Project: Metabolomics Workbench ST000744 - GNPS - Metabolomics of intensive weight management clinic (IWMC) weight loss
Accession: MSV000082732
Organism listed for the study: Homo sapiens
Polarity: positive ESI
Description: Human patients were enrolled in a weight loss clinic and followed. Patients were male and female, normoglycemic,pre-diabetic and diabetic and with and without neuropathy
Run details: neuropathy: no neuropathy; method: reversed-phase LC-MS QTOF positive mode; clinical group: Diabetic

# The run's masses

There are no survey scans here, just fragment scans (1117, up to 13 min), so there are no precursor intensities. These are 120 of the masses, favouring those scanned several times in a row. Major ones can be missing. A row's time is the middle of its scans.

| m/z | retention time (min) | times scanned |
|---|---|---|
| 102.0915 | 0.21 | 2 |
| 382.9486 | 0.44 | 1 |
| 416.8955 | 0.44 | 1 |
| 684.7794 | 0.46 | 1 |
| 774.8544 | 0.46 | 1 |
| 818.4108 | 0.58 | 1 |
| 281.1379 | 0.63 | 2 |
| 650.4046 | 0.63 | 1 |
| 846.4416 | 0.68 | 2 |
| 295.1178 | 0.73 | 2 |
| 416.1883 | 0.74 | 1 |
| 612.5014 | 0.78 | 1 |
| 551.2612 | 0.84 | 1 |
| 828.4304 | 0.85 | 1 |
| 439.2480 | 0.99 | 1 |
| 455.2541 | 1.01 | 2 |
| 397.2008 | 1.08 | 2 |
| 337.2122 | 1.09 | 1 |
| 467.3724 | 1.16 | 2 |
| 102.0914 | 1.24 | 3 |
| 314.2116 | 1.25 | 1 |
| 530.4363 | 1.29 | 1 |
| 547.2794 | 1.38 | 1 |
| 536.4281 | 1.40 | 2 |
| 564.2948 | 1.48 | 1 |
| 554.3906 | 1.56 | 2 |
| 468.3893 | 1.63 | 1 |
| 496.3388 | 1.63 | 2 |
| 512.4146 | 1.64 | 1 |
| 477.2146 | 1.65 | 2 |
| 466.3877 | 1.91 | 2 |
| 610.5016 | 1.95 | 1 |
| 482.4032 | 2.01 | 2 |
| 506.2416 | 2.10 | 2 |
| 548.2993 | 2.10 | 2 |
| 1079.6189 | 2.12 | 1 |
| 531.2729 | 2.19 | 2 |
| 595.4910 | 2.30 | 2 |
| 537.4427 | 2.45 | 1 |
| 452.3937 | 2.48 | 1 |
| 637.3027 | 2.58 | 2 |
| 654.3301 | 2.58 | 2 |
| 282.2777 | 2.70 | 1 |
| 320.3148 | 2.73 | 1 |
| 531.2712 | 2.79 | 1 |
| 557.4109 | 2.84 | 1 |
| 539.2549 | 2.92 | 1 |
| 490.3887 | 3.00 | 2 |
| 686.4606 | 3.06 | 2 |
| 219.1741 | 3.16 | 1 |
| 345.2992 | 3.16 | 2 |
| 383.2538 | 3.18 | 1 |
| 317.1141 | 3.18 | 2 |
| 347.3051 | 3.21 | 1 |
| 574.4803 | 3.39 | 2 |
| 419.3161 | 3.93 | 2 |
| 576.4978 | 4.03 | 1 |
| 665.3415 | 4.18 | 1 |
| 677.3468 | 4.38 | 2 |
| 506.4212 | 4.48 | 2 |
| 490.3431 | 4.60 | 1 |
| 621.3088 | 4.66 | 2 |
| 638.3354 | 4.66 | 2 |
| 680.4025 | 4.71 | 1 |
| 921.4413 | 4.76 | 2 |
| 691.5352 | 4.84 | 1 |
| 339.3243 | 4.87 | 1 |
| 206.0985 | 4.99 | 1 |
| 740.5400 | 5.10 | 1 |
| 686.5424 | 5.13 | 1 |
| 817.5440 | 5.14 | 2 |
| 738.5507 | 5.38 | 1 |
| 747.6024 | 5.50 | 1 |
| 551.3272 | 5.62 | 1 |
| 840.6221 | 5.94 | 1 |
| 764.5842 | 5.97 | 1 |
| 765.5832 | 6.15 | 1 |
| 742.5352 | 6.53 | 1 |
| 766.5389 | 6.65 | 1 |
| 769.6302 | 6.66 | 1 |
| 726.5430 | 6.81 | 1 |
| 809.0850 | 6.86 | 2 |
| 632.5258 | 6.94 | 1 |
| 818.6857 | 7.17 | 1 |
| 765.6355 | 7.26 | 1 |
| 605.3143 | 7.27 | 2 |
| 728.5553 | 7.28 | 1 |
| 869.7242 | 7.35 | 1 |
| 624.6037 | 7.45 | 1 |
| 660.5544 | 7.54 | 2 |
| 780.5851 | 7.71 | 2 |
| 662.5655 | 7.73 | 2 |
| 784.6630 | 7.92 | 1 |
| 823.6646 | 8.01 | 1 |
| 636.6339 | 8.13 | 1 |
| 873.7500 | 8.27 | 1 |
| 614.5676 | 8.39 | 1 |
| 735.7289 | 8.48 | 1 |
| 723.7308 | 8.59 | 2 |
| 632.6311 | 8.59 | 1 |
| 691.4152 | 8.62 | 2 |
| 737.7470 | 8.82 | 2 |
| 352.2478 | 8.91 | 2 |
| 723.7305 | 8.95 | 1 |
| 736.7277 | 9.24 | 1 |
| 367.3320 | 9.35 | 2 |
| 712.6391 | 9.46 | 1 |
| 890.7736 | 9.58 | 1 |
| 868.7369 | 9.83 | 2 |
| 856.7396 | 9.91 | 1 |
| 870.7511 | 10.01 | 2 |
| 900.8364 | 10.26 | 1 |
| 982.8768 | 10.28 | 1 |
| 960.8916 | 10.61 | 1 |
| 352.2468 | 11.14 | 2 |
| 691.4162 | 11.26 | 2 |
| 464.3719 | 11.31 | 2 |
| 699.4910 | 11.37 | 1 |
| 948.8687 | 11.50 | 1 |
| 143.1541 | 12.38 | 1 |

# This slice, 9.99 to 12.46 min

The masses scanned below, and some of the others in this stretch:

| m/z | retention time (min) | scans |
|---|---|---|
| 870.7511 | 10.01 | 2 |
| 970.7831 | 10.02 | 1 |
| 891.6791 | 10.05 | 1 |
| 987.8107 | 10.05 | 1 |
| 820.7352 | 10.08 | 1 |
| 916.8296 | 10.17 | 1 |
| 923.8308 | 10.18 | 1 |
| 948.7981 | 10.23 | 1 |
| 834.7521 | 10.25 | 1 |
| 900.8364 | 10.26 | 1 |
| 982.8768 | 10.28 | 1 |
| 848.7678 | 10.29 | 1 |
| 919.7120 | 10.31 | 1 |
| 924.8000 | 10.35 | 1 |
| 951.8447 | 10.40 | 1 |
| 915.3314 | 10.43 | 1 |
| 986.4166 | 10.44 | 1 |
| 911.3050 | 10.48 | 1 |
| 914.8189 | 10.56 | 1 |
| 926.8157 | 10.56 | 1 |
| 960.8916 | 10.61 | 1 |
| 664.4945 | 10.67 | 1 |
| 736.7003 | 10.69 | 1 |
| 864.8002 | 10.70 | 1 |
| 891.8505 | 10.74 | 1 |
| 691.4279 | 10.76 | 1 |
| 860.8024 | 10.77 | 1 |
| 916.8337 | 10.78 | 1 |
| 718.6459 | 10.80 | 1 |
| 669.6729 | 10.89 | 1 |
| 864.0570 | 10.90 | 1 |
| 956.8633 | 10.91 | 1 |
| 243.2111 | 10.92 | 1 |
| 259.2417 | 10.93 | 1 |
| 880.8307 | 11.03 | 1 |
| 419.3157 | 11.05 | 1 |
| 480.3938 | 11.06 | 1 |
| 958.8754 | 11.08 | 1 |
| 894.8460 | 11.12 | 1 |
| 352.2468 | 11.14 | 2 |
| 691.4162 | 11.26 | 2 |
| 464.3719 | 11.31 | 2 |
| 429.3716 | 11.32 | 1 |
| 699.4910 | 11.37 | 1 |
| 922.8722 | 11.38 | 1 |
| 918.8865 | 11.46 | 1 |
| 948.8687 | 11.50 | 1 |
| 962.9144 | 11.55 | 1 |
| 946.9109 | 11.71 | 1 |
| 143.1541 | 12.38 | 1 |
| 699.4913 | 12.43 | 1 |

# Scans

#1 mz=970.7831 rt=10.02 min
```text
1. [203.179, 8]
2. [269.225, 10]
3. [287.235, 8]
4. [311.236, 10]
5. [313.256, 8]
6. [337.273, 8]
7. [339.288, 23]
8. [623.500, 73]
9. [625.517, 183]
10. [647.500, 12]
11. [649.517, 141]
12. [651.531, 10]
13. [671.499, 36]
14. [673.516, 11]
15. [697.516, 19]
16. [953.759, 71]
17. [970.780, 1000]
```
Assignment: [M+NH4]+ of TG 60:11, C63H100O6 (rule-based lipid annotation). Only the total of carbons and double bonds is known.
Assigned peaks: 970.780 C63H104NO6+ (precursor); 953.759 C63H101O6+ (loss of NH3); 697.516 C47H69O4+; 673.516 C45H69O4+; 671.499 C45H67O4+; 651.531 C43H71O4+; 649.517 C43H69O4+; 647.500 C43H67O4+; 625.517 C41H69O4+; 623.500 C41H67O4+; 339.288 C21H39O3+; 337.273 C21H37O3+; 311.236 C22H31O+; 287.235 C20H31O+; 269.225 C20H29+; 203.179 C15H23+

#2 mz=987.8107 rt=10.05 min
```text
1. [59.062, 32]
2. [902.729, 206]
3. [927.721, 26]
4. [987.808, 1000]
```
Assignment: Ion formula C63H107N2O6+; adduct and structure open. Another ion of the same compound would help confirm this. (p = 0.90).
Assigned peaks: 987.808 C63H107N2O6+ (precursor); 902.729 C58H96NO6+ (loss of C5H11N)

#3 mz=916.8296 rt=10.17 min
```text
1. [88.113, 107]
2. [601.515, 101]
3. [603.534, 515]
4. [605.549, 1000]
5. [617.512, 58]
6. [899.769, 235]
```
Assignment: Likely formula C58H106O6 ([M+NH4]+, ion C58H110NO6+). (p = 0.94).
Assigned peaks: 617.512 C39H69O5+; 605.549 C39H73O4+; 603.534 C39H71O4+; 601.515 C39H69O4+

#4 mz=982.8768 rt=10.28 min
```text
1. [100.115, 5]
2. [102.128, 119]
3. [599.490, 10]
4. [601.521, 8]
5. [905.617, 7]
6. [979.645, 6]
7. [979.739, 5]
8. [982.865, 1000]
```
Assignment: Ion formula probably C63H116NO6+. (p = 0.81). Class: Glycerolipids.
Assigned peaks: 601.521 C39H69O4+

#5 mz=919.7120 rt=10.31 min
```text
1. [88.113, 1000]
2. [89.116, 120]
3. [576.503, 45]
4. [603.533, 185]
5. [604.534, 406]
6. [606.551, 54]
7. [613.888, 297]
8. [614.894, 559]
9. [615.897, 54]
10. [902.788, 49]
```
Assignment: Ion formula probably C57H100KO6+. Another ion of the same compound would help confirm this.

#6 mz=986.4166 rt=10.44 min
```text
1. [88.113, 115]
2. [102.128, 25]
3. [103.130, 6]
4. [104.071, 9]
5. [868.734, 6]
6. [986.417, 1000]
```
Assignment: Small ions: 104.071 C4H10NO2+, 102.128 C6H16N+, 88.113 C5H14N+.

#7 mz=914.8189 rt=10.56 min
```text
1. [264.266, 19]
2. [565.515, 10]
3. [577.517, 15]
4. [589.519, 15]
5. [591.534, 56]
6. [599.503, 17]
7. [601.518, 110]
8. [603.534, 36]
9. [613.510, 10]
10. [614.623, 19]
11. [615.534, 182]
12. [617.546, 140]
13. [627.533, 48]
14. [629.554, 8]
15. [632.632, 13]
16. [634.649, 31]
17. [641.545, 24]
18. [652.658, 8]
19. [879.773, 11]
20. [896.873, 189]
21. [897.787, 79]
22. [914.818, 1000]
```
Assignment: Lipid: TG 55:4 (C58H104O6, [M+NH4]+).
Assigned peaks: 914.818 C58H108NO6+ (precursor); 897.787 C58H105O6+ (loss of NH3); 879.773 C58H103O5+ (loss of H2O + NH3); 652.658 C42H86NO3+; 641.545 C42H73O4+; 634.649 C42H84NO2+; 632.632 C42H82NO2+; 629.554 C41H73O4+; 627.533 C41H71O4+; 617.546 C40H73O4+; 615.534 C40H71O4+; 614.623 C42H80NO+; 603.534 C39H71O4+; 601.518 C39H69O4+; 599.503 C39H67O4+; 591.534 C38H71O4+; 589.519 C38H69O4+; 577.517 C37H69O4+; 565.515 C36H69O4+

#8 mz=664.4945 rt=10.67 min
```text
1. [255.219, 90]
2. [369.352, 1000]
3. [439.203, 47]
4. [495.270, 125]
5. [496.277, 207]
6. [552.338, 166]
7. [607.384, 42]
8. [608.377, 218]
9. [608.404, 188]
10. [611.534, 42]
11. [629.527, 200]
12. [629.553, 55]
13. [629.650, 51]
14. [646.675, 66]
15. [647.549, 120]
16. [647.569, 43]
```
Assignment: Ion formula probably C39H70NO5S+.

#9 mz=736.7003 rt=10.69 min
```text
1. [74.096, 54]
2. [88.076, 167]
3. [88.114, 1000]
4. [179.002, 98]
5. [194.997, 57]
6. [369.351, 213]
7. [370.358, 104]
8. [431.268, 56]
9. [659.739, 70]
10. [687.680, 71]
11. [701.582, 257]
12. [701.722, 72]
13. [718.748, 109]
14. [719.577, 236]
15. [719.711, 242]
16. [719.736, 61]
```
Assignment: Ion formula probably C50H90NO2+. A better scan would help confirm this.

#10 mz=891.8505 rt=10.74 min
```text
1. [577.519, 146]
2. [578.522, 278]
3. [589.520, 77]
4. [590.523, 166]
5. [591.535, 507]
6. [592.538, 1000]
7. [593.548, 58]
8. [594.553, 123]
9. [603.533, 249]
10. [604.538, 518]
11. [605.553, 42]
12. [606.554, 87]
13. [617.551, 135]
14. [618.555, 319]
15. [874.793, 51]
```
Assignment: Formula only (level 4): C56H107NO5, [M+NH4]+.
Assigned peaks: 618.555 C40H74O4+•; 605.553 C39H73O4+; 604.538 C39H72O4+•; 593.548 C38H73O4+; 591.535 C38H71O4+; 590.523 C38H70O4+•; 577.519 C37H69O4+

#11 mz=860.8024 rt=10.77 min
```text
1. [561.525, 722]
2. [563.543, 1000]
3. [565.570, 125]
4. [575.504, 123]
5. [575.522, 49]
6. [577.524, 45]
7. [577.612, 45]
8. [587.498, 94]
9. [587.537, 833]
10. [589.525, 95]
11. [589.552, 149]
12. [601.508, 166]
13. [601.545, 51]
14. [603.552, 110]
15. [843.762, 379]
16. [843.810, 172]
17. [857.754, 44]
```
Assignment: Likely formula C55H102O5 ([M+NH4]+, ion C55H106NO5+). (p = 0.94). Class: Glycerolipids.
Assigned peaks: 589.552 C39H73O3+; 587.537 C39H71O3+; 575.504 C37H67O4+; 563.543 C37H71O3+; 561.525 C37H69O3+

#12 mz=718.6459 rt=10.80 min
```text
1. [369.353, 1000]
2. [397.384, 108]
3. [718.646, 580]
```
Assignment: cholesteryl ester; CE 22:4; C49H80O2; [M+NH4]+.
Assigned peaks: 718.646 C49H84NO2+ (precursor); 397.384 C29H49+; 369.353 C27H45+

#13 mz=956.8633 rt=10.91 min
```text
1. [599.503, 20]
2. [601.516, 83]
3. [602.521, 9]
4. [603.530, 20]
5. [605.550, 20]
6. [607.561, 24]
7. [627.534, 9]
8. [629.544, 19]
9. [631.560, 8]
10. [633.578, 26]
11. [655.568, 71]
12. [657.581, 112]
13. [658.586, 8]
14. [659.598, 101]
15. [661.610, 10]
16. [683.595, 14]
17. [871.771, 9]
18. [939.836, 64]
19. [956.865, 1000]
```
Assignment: Lipid: TG 58:4 (C61H110O6, [M+NH4]+). Only the total of carbons and double bonds is known.
Assigned peaks: 956.865 C61H114NO6+ (precursor); 939.836 C61H111O6+ (loss of NH3); 871.771 C56H103O6+ (loss of C5H11N); 683.595 C45H79O4+; 661.610 C43H81O4+; 659.598 C43H79O4+; 657.581 C43H77O4+; 655.568 C43H75O4+; 633.578 C41H77O4+; 627.534 C41H71O4+; 607.561 C39H75O4+; 605.550 C39H73O4+; 603.530 C39H71O4+; 601.516 C39H69O4+; 599.503 C39H67O4+

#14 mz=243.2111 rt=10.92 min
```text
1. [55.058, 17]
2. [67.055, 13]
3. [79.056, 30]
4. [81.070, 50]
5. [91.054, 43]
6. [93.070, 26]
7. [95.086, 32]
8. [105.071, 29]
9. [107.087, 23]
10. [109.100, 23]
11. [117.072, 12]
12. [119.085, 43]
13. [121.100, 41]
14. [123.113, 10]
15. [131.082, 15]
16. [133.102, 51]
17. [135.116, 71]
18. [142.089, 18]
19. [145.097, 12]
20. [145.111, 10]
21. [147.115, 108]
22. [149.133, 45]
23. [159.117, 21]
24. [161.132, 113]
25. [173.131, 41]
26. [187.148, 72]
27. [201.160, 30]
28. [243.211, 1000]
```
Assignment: Ion formula C18H27+; adduct and structure open. (p = 1.00).
Assigned peaks: 243.211 C18H27+ (precursor); 187.148 C14H19+ (loss of C4H8); 173.131 C13H17+ (loss of C5H10); 161.132 C12H17+ (loss of C6H10); 159.117 C12H15+ (loss of C6H12); 149.133 C11H17+ (loss of C7H10); 135.116 C10H15+; 133.102 C10H13+; 119.085 C9H11+; 109.100 C8H13+; 95.086 C7H11+; 93.070 C7H9+; 91.054 C7H7+; 81.070 C6H9+; 67.055 C5H7+

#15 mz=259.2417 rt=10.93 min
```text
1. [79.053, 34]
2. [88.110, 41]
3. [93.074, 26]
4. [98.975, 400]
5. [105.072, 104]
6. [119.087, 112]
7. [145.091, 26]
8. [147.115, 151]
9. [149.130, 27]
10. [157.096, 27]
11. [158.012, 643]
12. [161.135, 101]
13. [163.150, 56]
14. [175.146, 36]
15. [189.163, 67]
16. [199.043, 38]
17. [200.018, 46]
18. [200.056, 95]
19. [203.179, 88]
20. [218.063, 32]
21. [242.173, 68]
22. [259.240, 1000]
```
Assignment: Ion formula probably C19H31+. A better scan would help confirm this. Some main peaks are unassigned, so the spectrum may be mixed.

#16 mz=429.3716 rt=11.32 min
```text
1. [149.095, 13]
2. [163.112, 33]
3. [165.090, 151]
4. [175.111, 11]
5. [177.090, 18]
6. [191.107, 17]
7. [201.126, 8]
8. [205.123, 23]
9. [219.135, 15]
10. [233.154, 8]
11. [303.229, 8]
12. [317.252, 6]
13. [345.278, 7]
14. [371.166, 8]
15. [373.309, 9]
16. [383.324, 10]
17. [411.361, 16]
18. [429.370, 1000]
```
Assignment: Ion formula C29H49O2+; adduct and structure open. (p = 0.99). Class: Prenol lipids.
Assigned peaks: 429.370 C29H49O2+ (precursor); 411.361 C29H47O+ (loss of H2O); 373.309 C25H41O2+ (loss of C4H8); 345.278 C23H37O2+ (loss of C6H12); 233.154 C15H21O2+; 205.123 C13H17O2+; 201.126 C14H17O+; 191.107 C12H15O2+; 177.090 C11H13O2+; 175.111 C12H15O+; 165.090 C10H13O2+; 163.112 C11H15O+; 149.095 C10H13O+

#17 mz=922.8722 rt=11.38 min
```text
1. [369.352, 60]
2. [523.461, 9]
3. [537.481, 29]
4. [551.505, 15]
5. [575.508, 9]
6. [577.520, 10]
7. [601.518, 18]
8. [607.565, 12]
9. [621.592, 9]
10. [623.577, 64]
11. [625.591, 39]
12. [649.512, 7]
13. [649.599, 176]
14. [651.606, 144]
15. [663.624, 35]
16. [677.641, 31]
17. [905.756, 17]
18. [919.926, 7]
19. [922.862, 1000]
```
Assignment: Ion formula C58H116NO6+; adduct and structure open. (p = 0.92).
Assigned peaks: 677.641 C44H85O4+; 663.624 C43H83O4+; 607.565 C39H75O4+; 551.505 C35H67O4+; 369.352 C27H45+

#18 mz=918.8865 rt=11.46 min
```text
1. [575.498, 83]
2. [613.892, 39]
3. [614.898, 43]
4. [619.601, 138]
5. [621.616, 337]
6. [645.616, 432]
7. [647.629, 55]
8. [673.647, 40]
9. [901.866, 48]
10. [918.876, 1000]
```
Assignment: Ion formula probably C59H116NO5+.
Assigned peaks: 918.876 C59H116NO5+ (precursor); 673.647 C45H85O3+; 647.629 C43H83O3+; 645.616 C43H81O3+; 621.616 C41H81O3+; 619.601 C41H79O3+

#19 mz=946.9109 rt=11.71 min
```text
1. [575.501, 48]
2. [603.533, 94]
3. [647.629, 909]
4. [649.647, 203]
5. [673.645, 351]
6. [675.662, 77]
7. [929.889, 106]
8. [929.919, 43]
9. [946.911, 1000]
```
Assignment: Ion formula probably C61H120NO5+.
Assigned peaks: 946.911 C61H120NO5+ (precursor); 929.889 C61H117O5+ (loss of NH3); 675.662 C45H87O3+; 673.645 C45H85O3+; 649.647 C43H85O3+; 647.629 C43H83O3+

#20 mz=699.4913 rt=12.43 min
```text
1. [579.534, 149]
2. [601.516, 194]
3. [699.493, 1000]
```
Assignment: Likely formula C37H73O8P ([M+Na]+, ion C37H73NaO8P+). (p = 0.90). Class: Glycerophospholipids.
Assigned peaks: 699.493 C37H73NaO8P+ (precursor); 601.516 C37H70NaO4+ (loss of H3PO4); 579.534 C35H72NaO4+

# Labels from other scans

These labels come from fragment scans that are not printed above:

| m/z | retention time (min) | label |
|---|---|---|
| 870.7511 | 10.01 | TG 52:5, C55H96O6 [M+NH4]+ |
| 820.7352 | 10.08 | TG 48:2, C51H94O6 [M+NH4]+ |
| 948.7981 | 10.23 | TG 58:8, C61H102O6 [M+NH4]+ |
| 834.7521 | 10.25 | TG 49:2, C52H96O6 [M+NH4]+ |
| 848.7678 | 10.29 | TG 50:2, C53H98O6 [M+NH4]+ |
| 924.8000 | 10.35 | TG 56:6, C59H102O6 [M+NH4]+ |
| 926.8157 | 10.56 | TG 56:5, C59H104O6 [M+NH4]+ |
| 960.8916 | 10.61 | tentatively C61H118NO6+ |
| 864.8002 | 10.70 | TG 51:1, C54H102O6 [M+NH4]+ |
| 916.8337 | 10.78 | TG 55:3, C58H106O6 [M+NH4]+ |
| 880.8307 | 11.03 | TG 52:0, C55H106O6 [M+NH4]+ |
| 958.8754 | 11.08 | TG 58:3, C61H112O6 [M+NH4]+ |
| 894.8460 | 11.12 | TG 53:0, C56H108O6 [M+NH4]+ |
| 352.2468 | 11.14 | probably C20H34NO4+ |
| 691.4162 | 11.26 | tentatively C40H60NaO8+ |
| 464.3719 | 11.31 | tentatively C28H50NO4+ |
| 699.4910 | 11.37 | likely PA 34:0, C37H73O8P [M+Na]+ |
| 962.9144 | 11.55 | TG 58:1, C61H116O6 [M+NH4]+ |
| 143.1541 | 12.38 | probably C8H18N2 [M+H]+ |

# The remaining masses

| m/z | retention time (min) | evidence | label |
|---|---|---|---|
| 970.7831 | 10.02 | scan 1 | TG 60:11, C63H100O6 [M+NH4]+ |
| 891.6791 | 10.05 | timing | probably [M+K]+ of the molecule that gives 870.7511 (TG 52:5) |
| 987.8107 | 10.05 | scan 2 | probably C63H107N2O6+ |
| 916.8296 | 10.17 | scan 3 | probably C58H106O6 [M+NH4]+ |
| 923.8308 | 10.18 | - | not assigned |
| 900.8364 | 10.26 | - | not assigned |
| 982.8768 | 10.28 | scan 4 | tentatively C63H116NO6+ |
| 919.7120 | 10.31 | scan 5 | tentatively C57H100KO6+ |
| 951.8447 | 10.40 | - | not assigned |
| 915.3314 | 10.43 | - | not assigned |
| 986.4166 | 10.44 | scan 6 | not assigned |
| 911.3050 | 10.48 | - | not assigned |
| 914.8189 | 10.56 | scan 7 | TG 55:4, C58H104O6 [M+NH4]+ |
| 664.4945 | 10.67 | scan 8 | tentatively C39H70NO5S+ |
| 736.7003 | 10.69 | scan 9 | tentatively C50H90NO2+ |
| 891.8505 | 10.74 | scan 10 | probably C56H107NO5 [M+NH4]+ |
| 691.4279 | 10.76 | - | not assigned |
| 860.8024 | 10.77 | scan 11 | probably C55H102O5 [M+NH4]+ |
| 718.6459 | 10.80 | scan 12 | CE 22:4, C49H80O2 [M+NH4]+ |
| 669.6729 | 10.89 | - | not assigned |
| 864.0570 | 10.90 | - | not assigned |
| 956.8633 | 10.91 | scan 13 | TG 58:4, C61H110O6 [M+NH4]+ |
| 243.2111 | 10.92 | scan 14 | C18H27+ |
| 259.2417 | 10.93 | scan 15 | tentatively C19H31+ (the spectrum may be mixed) |
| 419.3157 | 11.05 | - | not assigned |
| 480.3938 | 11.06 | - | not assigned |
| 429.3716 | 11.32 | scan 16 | C29H49O2+ |
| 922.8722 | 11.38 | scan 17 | C58H116NO6+ |
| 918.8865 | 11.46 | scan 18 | tentatively C59H116NO5+ |
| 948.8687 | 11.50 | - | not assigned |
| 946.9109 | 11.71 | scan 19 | tentatively C61H120NO5+ |
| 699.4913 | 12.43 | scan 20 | probably C37H73O8P [M+Na]+ |

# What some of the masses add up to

- At 10.01 min, 2 masses probably come from one molecule, TG 52:5 (C55H96O6): 870.7511 [M+NH4]+ and 891.6791 [M+K]+.